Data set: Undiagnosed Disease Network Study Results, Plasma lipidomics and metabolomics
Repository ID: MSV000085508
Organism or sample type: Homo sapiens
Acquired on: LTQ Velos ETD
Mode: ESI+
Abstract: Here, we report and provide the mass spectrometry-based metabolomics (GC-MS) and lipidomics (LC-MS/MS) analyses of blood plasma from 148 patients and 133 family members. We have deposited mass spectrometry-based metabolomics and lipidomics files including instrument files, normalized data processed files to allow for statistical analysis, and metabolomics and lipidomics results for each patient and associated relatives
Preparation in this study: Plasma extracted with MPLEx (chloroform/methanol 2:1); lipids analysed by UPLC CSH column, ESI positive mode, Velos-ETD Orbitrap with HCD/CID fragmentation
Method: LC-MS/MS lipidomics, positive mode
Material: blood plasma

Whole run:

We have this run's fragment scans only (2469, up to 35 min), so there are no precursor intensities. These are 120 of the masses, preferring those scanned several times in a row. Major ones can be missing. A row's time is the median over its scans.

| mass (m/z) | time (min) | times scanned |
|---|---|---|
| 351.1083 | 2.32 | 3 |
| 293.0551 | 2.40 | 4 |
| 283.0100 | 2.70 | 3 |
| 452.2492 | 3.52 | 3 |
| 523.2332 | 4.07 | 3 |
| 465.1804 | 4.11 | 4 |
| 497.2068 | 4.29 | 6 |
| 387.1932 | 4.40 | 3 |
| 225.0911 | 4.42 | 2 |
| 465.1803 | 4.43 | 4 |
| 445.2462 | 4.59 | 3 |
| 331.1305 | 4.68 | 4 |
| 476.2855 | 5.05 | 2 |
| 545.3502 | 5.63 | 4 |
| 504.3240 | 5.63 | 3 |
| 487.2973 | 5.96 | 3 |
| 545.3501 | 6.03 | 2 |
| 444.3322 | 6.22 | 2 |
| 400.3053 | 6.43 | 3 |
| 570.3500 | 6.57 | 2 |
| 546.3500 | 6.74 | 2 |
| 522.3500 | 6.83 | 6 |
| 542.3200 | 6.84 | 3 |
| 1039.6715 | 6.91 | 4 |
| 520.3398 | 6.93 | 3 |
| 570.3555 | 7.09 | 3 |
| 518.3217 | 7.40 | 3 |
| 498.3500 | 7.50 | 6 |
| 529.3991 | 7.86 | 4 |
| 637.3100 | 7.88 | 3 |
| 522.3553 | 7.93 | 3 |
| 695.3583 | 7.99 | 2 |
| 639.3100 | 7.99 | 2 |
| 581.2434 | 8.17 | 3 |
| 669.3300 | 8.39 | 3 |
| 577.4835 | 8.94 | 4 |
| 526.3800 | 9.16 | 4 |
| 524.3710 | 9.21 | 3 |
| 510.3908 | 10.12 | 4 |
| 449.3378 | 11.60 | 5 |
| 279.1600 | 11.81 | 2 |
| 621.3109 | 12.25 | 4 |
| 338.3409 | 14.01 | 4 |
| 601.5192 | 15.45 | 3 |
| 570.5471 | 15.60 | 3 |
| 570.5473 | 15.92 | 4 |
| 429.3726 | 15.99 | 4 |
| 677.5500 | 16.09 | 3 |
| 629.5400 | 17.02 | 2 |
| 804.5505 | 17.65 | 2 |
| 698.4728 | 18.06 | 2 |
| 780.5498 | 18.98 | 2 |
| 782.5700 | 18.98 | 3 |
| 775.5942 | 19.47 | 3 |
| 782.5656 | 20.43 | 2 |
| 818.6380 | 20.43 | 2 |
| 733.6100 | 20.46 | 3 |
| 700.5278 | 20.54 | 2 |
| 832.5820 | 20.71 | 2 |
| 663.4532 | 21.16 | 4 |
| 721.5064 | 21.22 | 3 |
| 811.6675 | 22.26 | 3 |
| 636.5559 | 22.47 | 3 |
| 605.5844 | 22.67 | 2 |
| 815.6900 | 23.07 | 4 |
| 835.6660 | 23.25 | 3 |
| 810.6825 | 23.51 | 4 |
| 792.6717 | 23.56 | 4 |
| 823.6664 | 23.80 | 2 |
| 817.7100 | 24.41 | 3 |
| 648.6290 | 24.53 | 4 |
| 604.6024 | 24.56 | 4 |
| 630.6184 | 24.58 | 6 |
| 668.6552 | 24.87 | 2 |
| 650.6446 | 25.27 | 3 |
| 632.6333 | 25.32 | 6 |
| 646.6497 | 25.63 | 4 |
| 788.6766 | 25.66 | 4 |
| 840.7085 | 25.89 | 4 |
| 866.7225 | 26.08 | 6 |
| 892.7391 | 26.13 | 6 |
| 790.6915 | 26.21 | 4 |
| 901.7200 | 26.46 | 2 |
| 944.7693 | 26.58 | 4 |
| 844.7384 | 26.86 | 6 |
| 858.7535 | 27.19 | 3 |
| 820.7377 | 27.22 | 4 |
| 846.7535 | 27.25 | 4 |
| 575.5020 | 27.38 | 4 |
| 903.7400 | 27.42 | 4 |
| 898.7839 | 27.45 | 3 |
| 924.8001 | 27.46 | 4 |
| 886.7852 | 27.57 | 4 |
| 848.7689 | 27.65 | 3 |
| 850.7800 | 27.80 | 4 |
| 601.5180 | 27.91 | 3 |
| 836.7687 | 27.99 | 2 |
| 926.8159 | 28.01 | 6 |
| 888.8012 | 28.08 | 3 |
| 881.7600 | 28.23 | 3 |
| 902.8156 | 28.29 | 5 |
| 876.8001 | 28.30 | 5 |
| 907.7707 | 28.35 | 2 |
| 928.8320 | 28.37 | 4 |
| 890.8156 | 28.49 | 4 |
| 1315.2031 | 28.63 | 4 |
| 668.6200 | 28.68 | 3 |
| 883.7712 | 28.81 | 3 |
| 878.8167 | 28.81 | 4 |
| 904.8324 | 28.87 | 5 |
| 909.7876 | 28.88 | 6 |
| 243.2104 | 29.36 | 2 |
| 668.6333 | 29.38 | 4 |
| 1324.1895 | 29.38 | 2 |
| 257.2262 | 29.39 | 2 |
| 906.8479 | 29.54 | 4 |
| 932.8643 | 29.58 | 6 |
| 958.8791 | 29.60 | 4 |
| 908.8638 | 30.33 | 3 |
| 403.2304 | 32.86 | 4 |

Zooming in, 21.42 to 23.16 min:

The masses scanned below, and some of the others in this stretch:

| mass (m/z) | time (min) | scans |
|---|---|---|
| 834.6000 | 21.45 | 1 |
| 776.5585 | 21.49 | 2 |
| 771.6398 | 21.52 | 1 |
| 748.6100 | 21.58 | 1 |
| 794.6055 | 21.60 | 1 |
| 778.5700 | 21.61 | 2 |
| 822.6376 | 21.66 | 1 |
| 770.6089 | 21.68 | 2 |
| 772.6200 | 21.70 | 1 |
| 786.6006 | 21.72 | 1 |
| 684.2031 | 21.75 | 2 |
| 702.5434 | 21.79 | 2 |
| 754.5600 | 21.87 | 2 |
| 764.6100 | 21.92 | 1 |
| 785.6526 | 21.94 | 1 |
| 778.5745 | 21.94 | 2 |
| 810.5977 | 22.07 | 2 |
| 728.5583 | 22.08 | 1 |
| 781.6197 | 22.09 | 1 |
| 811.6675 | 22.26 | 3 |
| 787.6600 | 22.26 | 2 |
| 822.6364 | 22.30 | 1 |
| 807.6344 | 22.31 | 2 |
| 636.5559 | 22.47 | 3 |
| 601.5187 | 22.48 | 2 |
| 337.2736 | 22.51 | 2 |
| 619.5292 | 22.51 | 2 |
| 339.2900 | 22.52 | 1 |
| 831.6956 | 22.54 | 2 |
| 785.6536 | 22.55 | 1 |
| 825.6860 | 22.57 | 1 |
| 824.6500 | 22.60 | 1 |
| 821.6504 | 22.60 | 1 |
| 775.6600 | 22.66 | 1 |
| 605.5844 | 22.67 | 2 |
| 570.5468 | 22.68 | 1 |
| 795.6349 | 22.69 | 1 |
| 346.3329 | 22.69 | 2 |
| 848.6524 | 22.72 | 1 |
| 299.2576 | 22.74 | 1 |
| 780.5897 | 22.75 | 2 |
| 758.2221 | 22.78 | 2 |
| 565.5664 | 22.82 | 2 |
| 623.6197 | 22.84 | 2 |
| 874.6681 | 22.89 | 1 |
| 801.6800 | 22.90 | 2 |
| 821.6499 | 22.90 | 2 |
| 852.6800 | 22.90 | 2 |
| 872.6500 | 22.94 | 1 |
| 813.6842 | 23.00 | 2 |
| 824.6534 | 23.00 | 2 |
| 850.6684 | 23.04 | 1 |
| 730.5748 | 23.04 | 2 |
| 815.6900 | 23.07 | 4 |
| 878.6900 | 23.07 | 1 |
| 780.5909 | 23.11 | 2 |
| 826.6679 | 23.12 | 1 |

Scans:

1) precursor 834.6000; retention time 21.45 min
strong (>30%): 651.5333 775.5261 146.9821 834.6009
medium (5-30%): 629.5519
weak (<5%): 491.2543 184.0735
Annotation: Best ion formula, uncertain: C46H86NNaO8P+. Likely class: Glycerophospholipids.
Assigned peaks: 834.6009 precursor; 775.5261 C43H77NaO8P+ (C3H9N lost); 629.5519 C41H73O4+; 146.9821 C2H5NaO4P+

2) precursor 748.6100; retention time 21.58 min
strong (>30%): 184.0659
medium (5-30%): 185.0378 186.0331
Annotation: Best ion formula, uncertain: C42H85NO7P+. What was isolated is the M+2 isotope of that ion.

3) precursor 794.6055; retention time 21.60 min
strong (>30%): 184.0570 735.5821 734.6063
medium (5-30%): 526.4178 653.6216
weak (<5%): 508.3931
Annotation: Best ion formula, uncertain: C46H85NO7P+. A better scan would help confirm this.

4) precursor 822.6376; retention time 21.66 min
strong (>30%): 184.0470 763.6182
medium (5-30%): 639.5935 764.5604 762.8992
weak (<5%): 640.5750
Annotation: Best ion formula, uncertain: C48H89NO7P+. A better scan would help confirm this.

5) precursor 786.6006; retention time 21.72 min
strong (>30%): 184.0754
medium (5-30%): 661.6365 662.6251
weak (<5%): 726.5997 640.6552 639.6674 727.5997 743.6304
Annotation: Composition C44H85NO8P+; not identified further. Likely class: Glycerophospholipids.
Assigned peaks: 184.0754 C12H10NO+

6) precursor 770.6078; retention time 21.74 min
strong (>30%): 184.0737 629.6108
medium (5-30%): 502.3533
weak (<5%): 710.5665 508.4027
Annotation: ether phosphatidylcholine; PC O-36:3; C44H84NO7P; [M+H]+.
Assigned peaks: 184.0737 C5H15NO4P+

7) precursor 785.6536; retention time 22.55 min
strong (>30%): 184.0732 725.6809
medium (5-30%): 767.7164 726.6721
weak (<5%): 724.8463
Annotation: Level 3: SM 40:2;O2 | C45H89N2O6P | [M+H]+.
Assigned peaks: 184.0732 C5H15NO4P+

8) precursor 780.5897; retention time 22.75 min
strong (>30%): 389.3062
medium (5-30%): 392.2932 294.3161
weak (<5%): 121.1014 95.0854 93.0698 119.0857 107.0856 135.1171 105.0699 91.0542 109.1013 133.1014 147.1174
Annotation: Composition C45H83NO7P+; not identified further.
Assigned peaks: 392.2932 C20H43NO4P+; 389.3062 C25H41O3+; 294.3161 C20H40N+; 121.1014 C9H13+; 95.0854 C7H11+; 93.0698 C7H9+

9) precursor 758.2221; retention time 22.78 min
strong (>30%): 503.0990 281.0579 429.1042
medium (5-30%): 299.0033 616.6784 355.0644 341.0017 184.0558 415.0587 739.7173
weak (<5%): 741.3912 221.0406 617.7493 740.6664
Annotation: Likely siloxane background ion. A better scan would help confirm this.

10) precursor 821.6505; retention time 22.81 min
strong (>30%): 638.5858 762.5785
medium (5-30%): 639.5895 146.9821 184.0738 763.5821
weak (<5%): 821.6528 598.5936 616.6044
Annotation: Likely formula C46H91N2O6P ([M+Na]+, ion C46H91N2NaO6P+). Likely class: Sphingolipids.
Assigned peaks: 821.6528 precursor; 762.5785 C43H82NNaO6P+ (C3H9N lost); 146.9821 C2H5NaO4P+

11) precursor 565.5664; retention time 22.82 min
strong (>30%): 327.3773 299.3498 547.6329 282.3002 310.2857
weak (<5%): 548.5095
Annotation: Composition C36H73N2O2+; not identified further. A better scan would help confirm this. Much of the strong signal is not assigned to this ion.

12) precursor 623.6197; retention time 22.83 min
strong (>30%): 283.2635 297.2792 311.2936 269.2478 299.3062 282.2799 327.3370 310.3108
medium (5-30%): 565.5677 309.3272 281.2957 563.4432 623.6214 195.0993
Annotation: Likely inorganic or metal-containing ion. A better scan would help confirm this.

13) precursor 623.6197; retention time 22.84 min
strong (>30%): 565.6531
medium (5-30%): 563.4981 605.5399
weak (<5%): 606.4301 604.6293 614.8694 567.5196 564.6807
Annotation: Likely inorganic or metal-containing ion.

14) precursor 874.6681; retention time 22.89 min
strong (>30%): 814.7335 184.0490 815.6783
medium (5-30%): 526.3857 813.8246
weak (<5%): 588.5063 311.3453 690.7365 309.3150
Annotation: Best ion formula, uncertain: C52H93NO7P+. A better scan would help confirm this.

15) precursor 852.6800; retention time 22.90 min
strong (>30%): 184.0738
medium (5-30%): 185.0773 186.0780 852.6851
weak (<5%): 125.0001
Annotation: A weak lead: PC O-42:4, C50H94NO7P, [M+H]+.
Assigned peaks: 852.6851 precursor; 184.0738 C5H15NO4P+; 125.0001 C2H6O4P+

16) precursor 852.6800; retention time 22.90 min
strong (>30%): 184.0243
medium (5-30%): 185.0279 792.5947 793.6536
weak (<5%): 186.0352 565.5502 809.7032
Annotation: Best ion formula, uncertain: C50H95NO7P+. A better scan would help confirm this.

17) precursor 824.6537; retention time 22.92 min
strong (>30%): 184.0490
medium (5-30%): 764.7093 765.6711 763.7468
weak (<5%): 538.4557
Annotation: Best ion formula, uncertain: C48H91NO7P+. A better scan would help confirm this.

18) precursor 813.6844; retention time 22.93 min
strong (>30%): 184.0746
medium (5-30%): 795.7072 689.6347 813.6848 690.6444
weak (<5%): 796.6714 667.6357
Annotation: [M+H]+ of SM 42:2;O2, C47H93N2O6P (rule-based lipid annotation).

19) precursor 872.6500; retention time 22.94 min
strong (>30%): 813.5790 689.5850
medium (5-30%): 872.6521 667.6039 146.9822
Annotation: Likely formula C50H92NO7P ([M+Na]+, ion C50H92NNaO7P+). Likely class: Glycerophospholipids.
Assigned peaks: 872.6521 precursor; 813.5790 C47H83NaO7P+ (C3H9N lost); 667.6039 C45H79O3+; 146.9822 C2H5NaO4P+

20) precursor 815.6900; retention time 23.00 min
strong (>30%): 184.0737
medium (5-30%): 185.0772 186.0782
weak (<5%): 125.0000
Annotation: Probably SM 42:2;O2, C47H93N2O6P, as [M+H]+. What was isolated is the M+2 isotope of that ion.

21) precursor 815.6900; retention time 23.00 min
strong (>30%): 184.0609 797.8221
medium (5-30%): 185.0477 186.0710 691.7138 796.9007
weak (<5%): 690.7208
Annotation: Best ion formula, uncertain: C47H94N2O6P+. What was isolated is the M+2 isotope of that ion.

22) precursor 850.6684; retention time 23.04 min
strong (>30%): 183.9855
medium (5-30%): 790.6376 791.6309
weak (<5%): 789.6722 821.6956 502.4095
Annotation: Best ion formula, uncertain: C50H93NO7P+. Much of the strong signal is not assigned to this ion.

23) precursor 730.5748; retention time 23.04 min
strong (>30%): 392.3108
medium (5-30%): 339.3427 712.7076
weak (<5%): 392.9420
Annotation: Composition C41H81NO7P+; not identified further. A better scan would help confirm this.

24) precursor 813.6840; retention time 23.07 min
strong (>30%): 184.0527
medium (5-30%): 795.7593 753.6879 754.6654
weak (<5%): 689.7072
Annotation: Best ion formula, uncertain: C47H94N2O6P+.

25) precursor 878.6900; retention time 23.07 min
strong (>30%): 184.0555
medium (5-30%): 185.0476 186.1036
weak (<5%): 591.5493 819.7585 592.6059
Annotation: Best ion formula, uncertain: C52H95NO7P+. What was isolated is the M+2 isotope of that ion.

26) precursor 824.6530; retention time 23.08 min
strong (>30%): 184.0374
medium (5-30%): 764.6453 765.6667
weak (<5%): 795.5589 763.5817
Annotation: Likely formula C48H90NO7P ([M+H]+, ion C48H91NO7P+). Likely class: Glycerophospholipids. A better scan would help confirm this.
Assigned peaks: 764.6453 C47H89O5P+•; 184.0374 C4H11NO5P+

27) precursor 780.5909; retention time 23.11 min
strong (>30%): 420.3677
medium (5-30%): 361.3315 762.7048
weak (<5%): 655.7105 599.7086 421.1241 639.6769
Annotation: Best ion formula, uncertain: C45H83NO7P+. A better scan would help confirm this.

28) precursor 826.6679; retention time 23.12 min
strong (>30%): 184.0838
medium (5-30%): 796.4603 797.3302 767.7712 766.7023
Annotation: Best ion formula, uncertain: C48H93NO7P+. A better scan would help confirm this. Much of the strong signal is not assigned to this ion.

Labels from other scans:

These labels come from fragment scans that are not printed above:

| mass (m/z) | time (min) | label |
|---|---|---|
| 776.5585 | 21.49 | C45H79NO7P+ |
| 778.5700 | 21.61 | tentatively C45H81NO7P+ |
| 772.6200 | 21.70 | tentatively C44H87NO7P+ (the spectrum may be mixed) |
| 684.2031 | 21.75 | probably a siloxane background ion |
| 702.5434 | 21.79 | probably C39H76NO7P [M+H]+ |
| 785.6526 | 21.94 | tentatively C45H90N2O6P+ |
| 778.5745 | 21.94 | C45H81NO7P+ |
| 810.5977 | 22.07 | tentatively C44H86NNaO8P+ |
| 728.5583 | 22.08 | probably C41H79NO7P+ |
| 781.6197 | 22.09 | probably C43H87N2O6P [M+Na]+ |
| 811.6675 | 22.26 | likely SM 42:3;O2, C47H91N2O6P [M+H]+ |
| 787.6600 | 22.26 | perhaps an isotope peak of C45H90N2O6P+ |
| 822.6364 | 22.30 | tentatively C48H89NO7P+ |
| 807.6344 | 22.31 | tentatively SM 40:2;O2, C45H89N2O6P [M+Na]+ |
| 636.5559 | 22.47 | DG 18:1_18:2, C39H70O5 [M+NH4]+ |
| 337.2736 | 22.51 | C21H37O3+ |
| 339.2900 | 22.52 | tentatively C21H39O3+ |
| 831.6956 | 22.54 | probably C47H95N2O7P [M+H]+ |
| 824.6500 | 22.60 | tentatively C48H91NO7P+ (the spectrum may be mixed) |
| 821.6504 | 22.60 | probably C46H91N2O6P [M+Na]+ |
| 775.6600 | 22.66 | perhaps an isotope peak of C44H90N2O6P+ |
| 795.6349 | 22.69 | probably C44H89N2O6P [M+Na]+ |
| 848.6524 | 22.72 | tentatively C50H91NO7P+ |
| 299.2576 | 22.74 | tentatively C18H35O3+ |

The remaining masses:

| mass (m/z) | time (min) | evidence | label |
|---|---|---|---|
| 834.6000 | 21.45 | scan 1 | tentatively C46H86NNaO8P+ |
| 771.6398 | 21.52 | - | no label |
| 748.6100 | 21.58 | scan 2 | perhaps an isotope peak of C42H85NO7P+ |
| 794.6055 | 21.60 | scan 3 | tentatively C46H85NO7P+ |
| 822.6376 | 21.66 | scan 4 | tentatively C48H89NO7P+ |
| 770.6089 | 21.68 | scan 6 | PC O-36:3, C44H84NO7P [M+H]+ |
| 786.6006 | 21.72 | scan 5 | C44H85NO8P+ |
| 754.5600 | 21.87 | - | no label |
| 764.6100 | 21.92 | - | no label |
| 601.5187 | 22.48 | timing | probably [M+H-H2O]+ of the molecule that gives 636.5559 (DG 18:1_18:2) |
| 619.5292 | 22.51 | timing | probably [M+H]+ of the molecule that gives 636.5559 (DG 18:1_18:2) |
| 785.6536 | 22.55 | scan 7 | SM 40:2;O2, C45H89N2O6P [M+H]+ |
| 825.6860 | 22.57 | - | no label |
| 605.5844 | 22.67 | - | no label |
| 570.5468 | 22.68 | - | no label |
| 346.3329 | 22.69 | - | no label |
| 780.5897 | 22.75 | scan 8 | C45H83NO7P+ |
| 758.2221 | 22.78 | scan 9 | probably a siloxane background ion |
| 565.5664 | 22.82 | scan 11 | probably C36H73N2O2+ (the spectrum may be mixed) |
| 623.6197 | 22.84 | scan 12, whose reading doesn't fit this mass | no label |
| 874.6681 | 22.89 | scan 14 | tentatively C52H93NO7P+ |
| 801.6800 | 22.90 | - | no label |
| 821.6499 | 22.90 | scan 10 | probably C46H91N2O6P [M+Na]+ |
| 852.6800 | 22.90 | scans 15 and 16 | tentatively PC O-42:4, C50H94NO7P [M+H]+ |
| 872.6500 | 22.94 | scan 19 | probably C50H92NO7P [M+Na]+ |
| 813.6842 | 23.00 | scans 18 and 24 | SM 42:2;O2, C47H93N2O6P [M+H]+ |
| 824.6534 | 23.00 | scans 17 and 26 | probably C48H90NO7P [M+H]+ |
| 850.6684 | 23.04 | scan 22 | tentatively C50H93NO7P+ (the spectrum may be mixed) |
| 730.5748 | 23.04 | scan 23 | probably C41H81NO7P+ |
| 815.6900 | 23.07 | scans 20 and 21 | perhaps an isotope peak of C47H94N2O6P+ |
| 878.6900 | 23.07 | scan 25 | perhaps an isotope peak of C52H95NO7P+ |
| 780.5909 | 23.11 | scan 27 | tentatively C45H83NO7P+ |
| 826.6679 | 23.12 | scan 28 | tentatively C48H93NO7P+ (the spectrum may be mixed) |

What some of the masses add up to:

- At 22.47 min, 3 masses probably come from one molecule, DG 18:1_18:2 (C39H70O5): 636.5559 [M+NH4]+, 619.5292 [M+H]+ and 601.5187 [M+H-H2O]+.